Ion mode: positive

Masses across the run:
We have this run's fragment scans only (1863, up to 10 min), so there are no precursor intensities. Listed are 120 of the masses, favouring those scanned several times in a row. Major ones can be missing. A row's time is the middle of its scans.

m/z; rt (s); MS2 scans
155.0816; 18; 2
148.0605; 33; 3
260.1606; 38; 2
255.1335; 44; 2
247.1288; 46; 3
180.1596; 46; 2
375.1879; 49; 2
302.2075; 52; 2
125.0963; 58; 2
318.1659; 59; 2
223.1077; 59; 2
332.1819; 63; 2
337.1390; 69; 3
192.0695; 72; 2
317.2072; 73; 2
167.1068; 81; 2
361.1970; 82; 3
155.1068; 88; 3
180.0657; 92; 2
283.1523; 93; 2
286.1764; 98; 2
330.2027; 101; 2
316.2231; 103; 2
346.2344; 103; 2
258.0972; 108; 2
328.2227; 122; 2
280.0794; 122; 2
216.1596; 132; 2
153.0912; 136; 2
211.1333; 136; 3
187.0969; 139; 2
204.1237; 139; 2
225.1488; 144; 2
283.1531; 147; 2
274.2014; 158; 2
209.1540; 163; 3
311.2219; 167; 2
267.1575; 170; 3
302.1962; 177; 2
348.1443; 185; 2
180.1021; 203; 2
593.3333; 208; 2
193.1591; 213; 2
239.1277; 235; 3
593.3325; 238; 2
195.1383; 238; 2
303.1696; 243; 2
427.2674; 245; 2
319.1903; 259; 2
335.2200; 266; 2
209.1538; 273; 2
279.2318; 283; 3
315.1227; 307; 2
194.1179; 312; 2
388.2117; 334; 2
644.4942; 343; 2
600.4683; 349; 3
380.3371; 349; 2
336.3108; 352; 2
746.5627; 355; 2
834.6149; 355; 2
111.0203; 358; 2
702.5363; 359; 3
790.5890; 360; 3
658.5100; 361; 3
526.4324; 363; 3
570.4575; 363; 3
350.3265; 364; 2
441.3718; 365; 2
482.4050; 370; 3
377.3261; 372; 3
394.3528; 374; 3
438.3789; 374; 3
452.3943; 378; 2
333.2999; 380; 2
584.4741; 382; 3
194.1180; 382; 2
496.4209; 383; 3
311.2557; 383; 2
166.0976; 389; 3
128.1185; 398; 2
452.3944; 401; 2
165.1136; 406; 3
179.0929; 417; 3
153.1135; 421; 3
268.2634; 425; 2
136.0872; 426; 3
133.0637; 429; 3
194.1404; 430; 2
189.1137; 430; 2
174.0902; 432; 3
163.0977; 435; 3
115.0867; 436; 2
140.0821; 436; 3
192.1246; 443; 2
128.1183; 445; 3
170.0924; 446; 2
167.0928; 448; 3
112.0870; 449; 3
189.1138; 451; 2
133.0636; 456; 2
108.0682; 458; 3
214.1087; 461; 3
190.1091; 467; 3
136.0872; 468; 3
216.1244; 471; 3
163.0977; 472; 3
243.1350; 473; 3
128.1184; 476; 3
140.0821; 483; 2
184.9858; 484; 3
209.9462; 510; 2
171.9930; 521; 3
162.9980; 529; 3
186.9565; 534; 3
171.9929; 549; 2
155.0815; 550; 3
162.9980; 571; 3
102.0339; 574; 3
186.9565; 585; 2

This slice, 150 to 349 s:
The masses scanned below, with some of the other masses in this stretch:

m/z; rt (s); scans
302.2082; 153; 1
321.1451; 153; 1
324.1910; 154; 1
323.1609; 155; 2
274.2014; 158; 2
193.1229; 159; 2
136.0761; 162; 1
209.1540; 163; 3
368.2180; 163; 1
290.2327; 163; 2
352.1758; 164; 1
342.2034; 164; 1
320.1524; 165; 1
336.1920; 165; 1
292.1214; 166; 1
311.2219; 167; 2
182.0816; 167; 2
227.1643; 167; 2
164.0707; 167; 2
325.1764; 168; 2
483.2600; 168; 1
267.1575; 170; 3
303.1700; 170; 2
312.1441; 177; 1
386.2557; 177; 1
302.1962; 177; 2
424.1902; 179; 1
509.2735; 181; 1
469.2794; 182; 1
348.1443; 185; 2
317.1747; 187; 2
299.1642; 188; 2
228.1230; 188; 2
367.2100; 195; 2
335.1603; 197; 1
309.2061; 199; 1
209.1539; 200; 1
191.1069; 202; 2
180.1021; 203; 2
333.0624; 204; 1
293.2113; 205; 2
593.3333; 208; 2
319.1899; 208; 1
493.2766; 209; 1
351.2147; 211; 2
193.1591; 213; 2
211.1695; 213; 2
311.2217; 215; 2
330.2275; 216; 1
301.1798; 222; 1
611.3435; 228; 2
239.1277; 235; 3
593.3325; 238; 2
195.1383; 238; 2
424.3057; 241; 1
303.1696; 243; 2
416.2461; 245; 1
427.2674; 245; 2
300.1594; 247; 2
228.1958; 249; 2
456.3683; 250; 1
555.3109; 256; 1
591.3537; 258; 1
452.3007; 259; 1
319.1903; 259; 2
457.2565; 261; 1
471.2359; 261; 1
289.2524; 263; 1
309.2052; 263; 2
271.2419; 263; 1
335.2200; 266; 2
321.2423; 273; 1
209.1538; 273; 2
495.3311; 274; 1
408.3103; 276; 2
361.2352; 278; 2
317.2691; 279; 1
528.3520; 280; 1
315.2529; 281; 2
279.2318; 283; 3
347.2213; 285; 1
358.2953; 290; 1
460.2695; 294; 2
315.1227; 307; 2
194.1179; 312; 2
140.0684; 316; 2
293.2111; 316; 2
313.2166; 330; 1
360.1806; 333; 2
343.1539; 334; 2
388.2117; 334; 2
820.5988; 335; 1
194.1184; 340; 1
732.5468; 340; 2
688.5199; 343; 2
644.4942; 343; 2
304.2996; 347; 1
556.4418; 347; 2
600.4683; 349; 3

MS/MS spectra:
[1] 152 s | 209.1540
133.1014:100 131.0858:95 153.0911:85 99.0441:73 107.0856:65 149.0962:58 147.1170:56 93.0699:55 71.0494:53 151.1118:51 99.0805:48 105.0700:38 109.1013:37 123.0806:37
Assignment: The ion is C13H21O2+. Estimated probability 1.00.

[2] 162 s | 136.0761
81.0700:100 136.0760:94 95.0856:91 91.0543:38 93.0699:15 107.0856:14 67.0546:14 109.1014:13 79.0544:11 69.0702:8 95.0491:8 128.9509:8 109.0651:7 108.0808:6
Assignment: The ion is C8H10NO+. Estimated probability 0.97.

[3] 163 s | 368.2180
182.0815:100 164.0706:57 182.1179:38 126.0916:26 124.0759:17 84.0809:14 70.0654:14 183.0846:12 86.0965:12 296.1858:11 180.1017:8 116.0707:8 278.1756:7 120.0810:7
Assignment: Ion formula probably C18H30N3O5+. Another ion of the same compound would help confirm this. Estimated probability 0.68.

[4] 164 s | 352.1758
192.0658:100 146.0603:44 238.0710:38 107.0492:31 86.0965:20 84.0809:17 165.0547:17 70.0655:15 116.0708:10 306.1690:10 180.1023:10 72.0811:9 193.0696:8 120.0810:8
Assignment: Ion C18H26NO6+, likely [M+H]+ of C18H25NO6; structure open. Estimated probability 0.92.

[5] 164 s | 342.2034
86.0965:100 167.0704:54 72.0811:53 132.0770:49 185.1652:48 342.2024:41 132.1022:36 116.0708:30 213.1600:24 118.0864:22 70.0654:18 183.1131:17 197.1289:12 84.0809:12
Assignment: Neutral losses: C5H7NO3 to 213.1600. Ion formula probably C16H28N3O5+. Another ion of the same compound would help confirm this. Estimated probability 0.87.

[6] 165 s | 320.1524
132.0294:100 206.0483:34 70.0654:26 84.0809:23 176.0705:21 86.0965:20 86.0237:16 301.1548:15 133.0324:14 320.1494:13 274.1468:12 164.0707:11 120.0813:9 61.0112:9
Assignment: Ion C14H26NO5S+, likely [M+H]+ of C14H25NO5S; structure open. Estimated probability 0.89.
Possible structures for C14H25NO5S [M+H]+ (probability):
- CCCCCC(=O)CC(NC(CCSC)C(=O)O)C(=O)O (in silico) (0.17)
- other (0.83)

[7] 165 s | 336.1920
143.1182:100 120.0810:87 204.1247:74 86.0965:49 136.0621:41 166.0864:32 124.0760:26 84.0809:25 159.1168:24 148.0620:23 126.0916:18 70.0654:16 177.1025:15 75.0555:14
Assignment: Ion C17H26N3O4+, likely [M+H]+ of C17H25N3O4; structure open. Estimated probability 0.92.
Possible structures for C17H25N3O4 [M+H]+ (probability):
- Gly-Leu-Phe, CC(C)CC(NC(=O)CN)C(=O)NC(Cc1ccccc1)C(=O)O (0.08)
- Gly-Phe-Leu, CC(C)CC(NC(=O)C(Cc1ccccc1)NC(=O)CN)C(=O)O (0.04)
- other (0.88)

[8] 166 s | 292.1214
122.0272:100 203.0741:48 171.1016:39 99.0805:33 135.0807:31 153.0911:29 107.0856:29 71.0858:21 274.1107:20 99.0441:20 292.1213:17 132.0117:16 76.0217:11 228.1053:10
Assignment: Ion C12H22NO5S+, likely [M+H]+ of C12H21NO5S; structure open. Estimated probability 0.99.

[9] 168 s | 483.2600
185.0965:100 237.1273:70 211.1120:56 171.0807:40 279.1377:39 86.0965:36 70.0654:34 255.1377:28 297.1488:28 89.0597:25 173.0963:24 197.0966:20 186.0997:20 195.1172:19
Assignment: Small ions: 89.0597 C4H9O2+, 86.0965 C5H12N+, 70.0654 C4H8N+. Possible markers: 89.0597 (polyethylene glycol unit), 86.0965 (leucine or isoleucine immonium), 70.0654 (proline immonium). Tentative formulas, best first: C26H35N4O5+, score 0.34.

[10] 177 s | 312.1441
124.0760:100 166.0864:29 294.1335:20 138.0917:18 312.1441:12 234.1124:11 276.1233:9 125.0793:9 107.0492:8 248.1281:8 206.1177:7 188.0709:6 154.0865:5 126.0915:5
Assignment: The ion is C15H22NO6+. Estimated probability 0.99.

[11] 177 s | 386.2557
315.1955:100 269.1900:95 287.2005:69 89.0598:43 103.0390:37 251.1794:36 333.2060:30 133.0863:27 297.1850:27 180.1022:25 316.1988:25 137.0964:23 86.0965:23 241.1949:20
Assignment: The ion is C20H36NO6+. Estimated probability 1.00.

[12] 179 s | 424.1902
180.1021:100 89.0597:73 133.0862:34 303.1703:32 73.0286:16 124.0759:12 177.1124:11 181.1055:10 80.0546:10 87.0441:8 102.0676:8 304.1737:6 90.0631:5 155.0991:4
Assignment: Small ions: 133.0862 C6H13O3+, 124.0759 C7H10NO+, 89.0597 C4H9O2+, 87.0441 C4H7O2+, 73.0286 C3H5O2+. Possible markers: 133.0862 (polyethylene glycol unit), 89.0597 (polyethylene glycol unit). Tentative formulas, best first: C20H30N3O5S+, score 0.40.

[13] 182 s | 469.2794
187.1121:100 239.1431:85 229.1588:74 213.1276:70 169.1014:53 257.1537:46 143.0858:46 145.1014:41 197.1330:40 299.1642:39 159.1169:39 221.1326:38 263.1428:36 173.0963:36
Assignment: Small ions: 169.1014 C13H13+, 159.1169 C12H15+, 145.1014 C11H13+, 143.0858 C11H11+.

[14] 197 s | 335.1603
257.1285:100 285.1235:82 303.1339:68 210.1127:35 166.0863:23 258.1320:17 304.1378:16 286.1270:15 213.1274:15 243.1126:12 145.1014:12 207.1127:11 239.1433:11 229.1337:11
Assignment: Neutral losses: CH4O to 303.1339. Ion C17H23N2O5+, likely [M+H]+ of C17H22N2O5; structure open. Estimated probability 0.85.

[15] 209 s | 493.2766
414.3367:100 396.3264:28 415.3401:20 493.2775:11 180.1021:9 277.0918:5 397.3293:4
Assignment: Ion formula probably C25H42NaO8+. This scan alone may not settle the call. Much of the strong signal is not assigned to this ion.

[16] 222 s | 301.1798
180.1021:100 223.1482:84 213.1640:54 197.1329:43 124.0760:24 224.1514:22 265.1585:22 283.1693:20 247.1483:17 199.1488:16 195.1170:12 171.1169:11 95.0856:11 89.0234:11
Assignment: Neutral losses: H2O to 283.1693, 2 H2O to 265.1585, 3 H2O to 247.1483. Ion C19H25O3+, likely [M+H]+ of C19H24O3; structure open. Estimated probability 0.84.
Possible structures for C19H24O3 [M+H]+ (probability):
- Cc1ccc2c(c1)C=CC(C)C2CCC1CC(O)CC(=O)O1 (0.46)
- other (0.54)

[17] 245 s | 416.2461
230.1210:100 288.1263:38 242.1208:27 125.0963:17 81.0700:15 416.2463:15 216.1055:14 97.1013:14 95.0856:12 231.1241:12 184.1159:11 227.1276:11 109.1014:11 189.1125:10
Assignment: Small ions: 125.0963 C8H13O+, 109.1014 C8H13+, 97.1013 C7H13+, 95.0856 C7H11+, 81.0700 C6H9+. Tentative formulas, best first: C21H38NO5S+, score 0.83. Top candidate: [M+H]+ of C21H37NO5S.

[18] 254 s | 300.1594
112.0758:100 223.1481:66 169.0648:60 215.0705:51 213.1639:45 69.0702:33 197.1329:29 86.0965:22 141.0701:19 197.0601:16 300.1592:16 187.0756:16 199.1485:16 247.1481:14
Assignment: Ion C18H22NO3+, likely [M+H]+ of C18H21NO3; structure open. Estimated probability 0.92.
Possible structures for C18H21NO3 [M+H]+ (probability):
- O=C(C=CC=CC=Cc1ccc(O)c(O)c1)N1CCCCC1 (0.45)
- O=C(CC=CC=Cc1ccc2c(c1)OCO2)N1CCCCC1 (0.09)
- other (0.46)

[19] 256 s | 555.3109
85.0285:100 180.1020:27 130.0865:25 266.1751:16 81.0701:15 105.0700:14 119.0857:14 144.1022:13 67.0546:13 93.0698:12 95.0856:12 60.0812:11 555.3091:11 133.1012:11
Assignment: Small ions: 130.0865 C6H12NO2+, 119.0857 C9H11+, 105.0700 C8H9+, 85.0285 C4H5O2+, 81.0701 C6H9+. Possible markers: 85.0285 (the acylcarnitine marker). Tentative formulas, best first: C28H47N2O7S+, score 0.20.

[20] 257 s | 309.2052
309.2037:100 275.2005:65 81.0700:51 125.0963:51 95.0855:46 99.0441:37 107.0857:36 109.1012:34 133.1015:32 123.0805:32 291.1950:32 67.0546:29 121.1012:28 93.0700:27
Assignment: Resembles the [M+H-H2O]+ spectrum of FA 18:2;O3 (m/z 311.2217); the precursor differs by -H2. 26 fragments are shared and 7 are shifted. That gives C18H29O4+. The scaffold is a hypothesis.

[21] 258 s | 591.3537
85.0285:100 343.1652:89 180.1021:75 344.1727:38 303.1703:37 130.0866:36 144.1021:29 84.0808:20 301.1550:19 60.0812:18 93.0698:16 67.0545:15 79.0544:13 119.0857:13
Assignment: Small ions: 144.1021 C7H14NO2+, 130.0866 C6H12NO2+, 85.0285 C4H5O2+, 84.0808 C5H10N+, 60.0812 C3H10N+. Possible markers: 85.0285 (the acylcarnitine marker), 84.0808 (lysine or pipecolate immonium). Tentative formulas, best first: C34H47N4O5+, score 0.11.

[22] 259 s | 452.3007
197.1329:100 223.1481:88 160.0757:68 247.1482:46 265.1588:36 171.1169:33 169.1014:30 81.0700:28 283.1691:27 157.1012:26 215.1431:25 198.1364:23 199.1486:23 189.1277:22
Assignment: The ion is C25H42NO6+. Estimated probability 0.99.

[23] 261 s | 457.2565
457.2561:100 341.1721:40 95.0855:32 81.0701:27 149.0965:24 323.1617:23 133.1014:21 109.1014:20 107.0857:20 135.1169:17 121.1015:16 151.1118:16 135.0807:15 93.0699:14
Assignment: Ion formula probably C25H38NaO6+. Estimated probability 0.81.

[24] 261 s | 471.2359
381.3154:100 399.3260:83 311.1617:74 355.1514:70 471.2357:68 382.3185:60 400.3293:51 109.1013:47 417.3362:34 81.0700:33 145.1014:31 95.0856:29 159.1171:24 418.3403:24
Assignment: Ion C25H36NaO7+, likely [M+Na]+ of C25H36O7; structure open. Another ion of the same compound would help confirm this. Estimated probability 0.84.

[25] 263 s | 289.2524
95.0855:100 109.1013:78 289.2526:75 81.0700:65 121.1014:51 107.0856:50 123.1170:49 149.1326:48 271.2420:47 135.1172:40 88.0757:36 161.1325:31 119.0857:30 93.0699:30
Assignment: The ion is C20H33O+. Estimated probability 1.00.

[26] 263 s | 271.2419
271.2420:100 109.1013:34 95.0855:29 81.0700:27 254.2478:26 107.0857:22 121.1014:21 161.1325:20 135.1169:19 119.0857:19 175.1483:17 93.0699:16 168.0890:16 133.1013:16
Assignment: The ion is C20H31+. Estimated probability 1.00.

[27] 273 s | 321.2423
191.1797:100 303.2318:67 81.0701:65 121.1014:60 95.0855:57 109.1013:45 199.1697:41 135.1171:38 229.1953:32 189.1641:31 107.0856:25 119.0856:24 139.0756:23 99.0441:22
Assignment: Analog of Sclareolide (CC1(C)CCCC2(C)C1CCC1(C)OC(=O)CC12); mass difference +70.0419, +C4H6O. (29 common, 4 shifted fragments) Likely C20H32O3, observed as [M+H]+. The link is tentative.

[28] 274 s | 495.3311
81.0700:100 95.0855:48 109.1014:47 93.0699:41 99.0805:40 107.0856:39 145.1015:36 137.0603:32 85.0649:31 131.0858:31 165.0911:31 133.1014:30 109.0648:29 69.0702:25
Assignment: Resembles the [M+H]+ spectrum of carbenoxolone (CC1(C(=O)O)CCC2(C)CCC3(C)C(=CC(=O)C4C5(C)CCC(OC(=O)CCC(=O)O)C(C)(C)C5CCC43C)C2C1, m/z 571.3629); the precursor differs by -C6H4. (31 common, 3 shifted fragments) That gives C28H46O7 ([M+H]+). The scaffold is a hypothesis.

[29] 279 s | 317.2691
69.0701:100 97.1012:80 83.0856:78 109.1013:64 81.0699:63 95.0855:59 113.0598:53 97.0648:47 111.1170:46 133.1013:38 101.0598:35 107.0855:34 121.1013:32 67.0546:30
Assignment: Likely 9,10-Dihydroxystearic acid, CCCCCCCCC(O)C(O)CCCCCCCC(=O)O or a close isomer (C18H36O4, [M+H]+). Estimated probability 0.82.

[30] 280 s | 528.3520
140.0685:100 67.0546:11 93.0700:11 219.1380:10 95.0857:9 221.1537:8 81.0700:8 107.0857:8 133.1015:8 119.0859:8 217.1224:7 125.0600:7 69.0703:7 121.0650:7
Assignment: Small ions: 107.0857 C8H11+, 95.0857 C7H11+, 93.0700 C7H9+, 81.0700 C6H9+, 67.0546 C5H7+.

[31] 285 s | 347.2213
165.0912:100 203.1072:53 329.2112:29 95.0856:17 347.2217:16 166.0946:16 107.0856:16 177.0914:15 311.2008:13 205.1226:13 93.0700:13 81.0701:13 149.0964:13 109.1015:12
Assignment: The ion is C21H31O4+. Estimated probability 1.00.

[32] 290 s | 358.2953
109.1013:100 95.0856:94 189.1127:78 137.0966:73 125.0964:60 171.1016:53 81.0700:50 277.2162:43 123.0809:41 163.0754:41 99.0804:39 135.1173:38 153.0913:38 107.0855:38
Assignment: Ion formula probably C20H40NO4+. Estimated probability 0.89.

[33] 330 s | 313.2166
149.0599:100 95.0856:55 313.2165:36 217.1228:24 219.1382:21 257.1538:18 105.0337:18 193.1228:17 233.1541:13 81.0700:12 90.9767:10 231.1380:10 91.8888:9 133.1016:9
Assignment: Neutral losses: C4H8 to 257.1538. The ion is C21H29O2+. Estimated probability 1.00.

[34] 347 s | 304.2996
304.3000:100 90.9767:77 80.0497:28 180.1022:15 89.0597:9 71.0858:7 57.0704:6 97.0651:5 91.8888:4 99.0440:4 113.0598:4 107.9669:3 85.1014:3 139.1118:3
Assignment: The ion is C21H38N+. This scan alone may not settle the call.

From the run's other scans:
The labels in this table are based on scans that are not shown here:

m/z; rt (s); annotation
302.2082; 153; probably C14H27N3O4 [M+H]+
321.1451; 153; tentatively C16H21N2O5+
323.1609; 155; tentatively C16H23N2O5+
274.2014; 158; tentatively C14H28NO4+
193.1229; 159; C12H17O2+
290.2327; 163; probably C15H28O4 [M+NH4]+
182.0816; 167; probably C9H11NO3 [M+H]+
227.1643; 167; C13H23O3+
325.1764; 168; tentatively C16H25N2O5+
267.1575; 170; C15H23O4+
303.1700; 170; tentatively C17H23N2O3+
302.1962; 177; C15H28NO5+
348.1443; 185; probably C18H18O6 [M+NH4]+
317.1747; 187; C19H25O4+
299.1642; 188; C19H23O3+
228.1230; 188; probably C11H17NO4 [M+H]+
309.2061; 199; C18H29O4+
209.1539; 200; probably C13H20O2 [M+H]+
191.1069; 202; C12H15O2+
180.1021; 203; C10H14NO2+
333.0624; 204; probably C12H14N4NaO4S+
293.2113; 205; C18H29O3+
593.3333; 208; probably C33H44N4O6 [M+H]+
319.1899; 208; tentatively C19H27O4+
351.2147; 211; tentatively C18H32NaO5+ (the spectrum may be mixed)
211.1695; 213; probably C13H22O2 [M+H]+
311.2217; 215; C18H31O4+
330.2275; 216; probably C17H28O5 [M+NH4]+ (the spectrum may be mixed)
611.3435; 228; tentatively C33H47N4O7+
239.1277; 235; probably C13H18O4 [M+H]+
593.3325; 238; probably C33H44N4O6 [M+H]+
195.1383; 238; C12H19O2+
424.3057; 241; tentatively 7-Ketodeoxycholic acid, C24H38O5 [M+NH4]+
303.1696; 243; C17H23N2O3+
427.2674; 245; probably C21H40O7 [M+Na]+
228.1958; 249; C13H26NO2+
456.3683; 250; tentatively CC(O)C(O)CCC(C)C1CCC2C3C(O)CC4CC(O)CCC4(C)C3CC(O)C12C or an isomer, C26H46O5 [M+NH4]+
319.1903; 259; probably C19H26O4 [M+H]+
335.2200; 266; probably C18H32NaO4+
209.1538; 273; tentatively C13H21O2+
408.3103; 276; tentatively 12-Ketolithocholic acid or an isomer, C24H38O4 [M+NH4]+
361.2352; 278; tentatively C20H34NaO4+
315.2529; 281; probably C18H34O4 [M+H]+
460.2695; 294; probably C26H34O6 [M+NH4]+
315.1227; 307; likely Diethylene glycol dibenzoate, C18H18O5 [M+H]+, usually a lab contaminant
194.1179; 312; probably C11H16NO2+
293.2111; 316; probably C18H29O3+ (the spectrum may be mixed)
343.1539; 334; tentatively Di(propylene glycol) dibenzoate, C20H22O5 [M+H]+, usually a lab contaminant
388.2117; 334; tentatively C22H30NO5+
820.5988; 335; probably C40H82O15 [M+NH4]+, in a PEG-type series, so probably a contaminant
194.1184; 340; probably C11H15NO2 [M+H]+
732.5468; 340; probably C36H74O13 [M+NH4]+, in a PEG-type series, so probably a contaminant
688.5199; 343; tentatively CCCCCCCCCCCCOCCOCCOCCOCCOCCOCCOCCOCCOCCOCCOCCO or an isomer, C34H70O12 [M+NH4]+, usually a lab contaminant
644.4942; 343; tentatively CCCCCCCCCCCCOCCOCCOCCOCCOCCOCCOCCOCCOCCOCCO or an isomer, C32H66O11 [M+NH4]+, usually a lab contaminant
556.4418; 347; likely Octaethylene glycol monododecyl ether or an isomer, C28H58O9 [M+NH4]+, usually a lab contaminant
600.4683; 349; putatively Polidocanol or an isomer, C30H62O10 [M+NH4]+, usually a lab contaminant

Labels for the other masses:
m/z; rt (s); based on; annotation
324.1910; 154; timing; probably [M+Na]+ of the molecule that gives 302.2082 (C14H27N3O4)
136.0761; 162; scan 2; C8H10NO+
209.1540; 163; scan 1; C13H21O2+
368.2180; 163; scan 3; tentatively C18H30N3O5+
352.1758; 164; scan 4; probably C18H25NO6 [M+H]+
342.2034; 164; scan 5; tentatively C16H28N3O5+
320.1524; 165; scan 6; probably C14H25NO5S [M+H]+
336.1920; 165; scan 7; probably C17H25N3O4 [M+H]+
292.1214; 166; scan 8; probably C12H21NO5S [M+H]+
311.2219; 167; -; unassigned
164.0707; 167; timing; probably [M+H-H2O]+ of the molecule that gives 182.0816 (C9H11NO3)
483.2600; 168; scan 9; unassigned
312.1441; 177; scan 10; C15H22NO6+
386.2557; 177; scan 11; C20H36NO6+
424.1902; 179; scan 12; unassigned
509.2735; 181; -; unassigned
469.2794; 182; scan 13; unassigned
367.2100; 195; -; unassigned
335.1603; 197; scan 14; probably C17H22N2O5 [M+H]+
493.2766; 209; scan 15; tentatively C25H42NaO8+ (the spectrum may be mixed)
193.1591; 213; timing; probably [M+H-H2O]+ of the molecule that gives 211.1695 (C13H22O2)
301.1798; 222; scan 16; probably C19H24O3 [M+H]+
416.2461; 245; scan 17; unassigned
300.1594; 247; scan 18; probably C18H21NO3 [M+H]+
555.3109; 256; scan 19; unassigned
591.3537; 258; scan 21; unassigned
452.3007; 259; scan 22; C25H42NO6+
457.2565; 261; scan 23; tentatively C25H38NaO6+
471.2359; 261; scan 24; probably C25H36O7 [M+Na]+
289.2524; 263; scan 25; C20H33O+
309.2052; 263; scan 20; C18H29O4+
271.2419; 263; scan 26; C20H31+
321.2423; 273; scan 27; probably C20H32O3 [M+H]+
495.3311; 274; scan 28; probably C28H46O7 [M+H]+
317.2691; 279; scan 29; likely 9,10-Dihydroxystearic acid or an isomer, C18H36O4 [M+H]+
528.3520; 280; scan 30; unassigned
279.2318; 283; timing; probably [M+H-2H2O]+ of the molecule that gives 315.2529 (C18H34O4)
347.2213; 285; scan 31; C21H31O4+
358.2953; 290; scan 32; tentatively C20H40NO4+
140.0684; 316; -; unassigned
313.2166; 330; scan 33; C21H29O2+
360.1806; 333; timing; probably [M+NH4]+ of the molecule that gives 343.1539 (tentatively Di(propylene glycol) dibenzoate), usually a lab contaminant
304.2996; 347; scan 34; probably C21H38N+

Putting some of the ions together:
- At 153 s, 2 masses probably come from one molecule, C14H27N3O4: 302.2082 [M+H]+ and 324.1910 [M+Na]+.
- At 167 s, 2 masses probably come from one molecule, C9H11NO3: 182.0816 [M+H]+ and 164.0707 [M+H-H2O]+.
- At 213 s, 2 masses probably come from one molecule, C13H22O2: 211.1695 [M+H]+ and 193.1591 [M+H-H2O]+.
- At 281 s, 2 masses probably come from one molecule, C18H34O4: 315.2529 [M+H]+ and 279.2318 [M+H-2H2O]+.
- At 334 s, 2 masses probably come from one molecule, tentatively Di(propylene glycol) dibenzoate (C20H22O5), usually a lab contaminant: 343.1539 [M+H]+ and 360.1806 [M+NH4]+.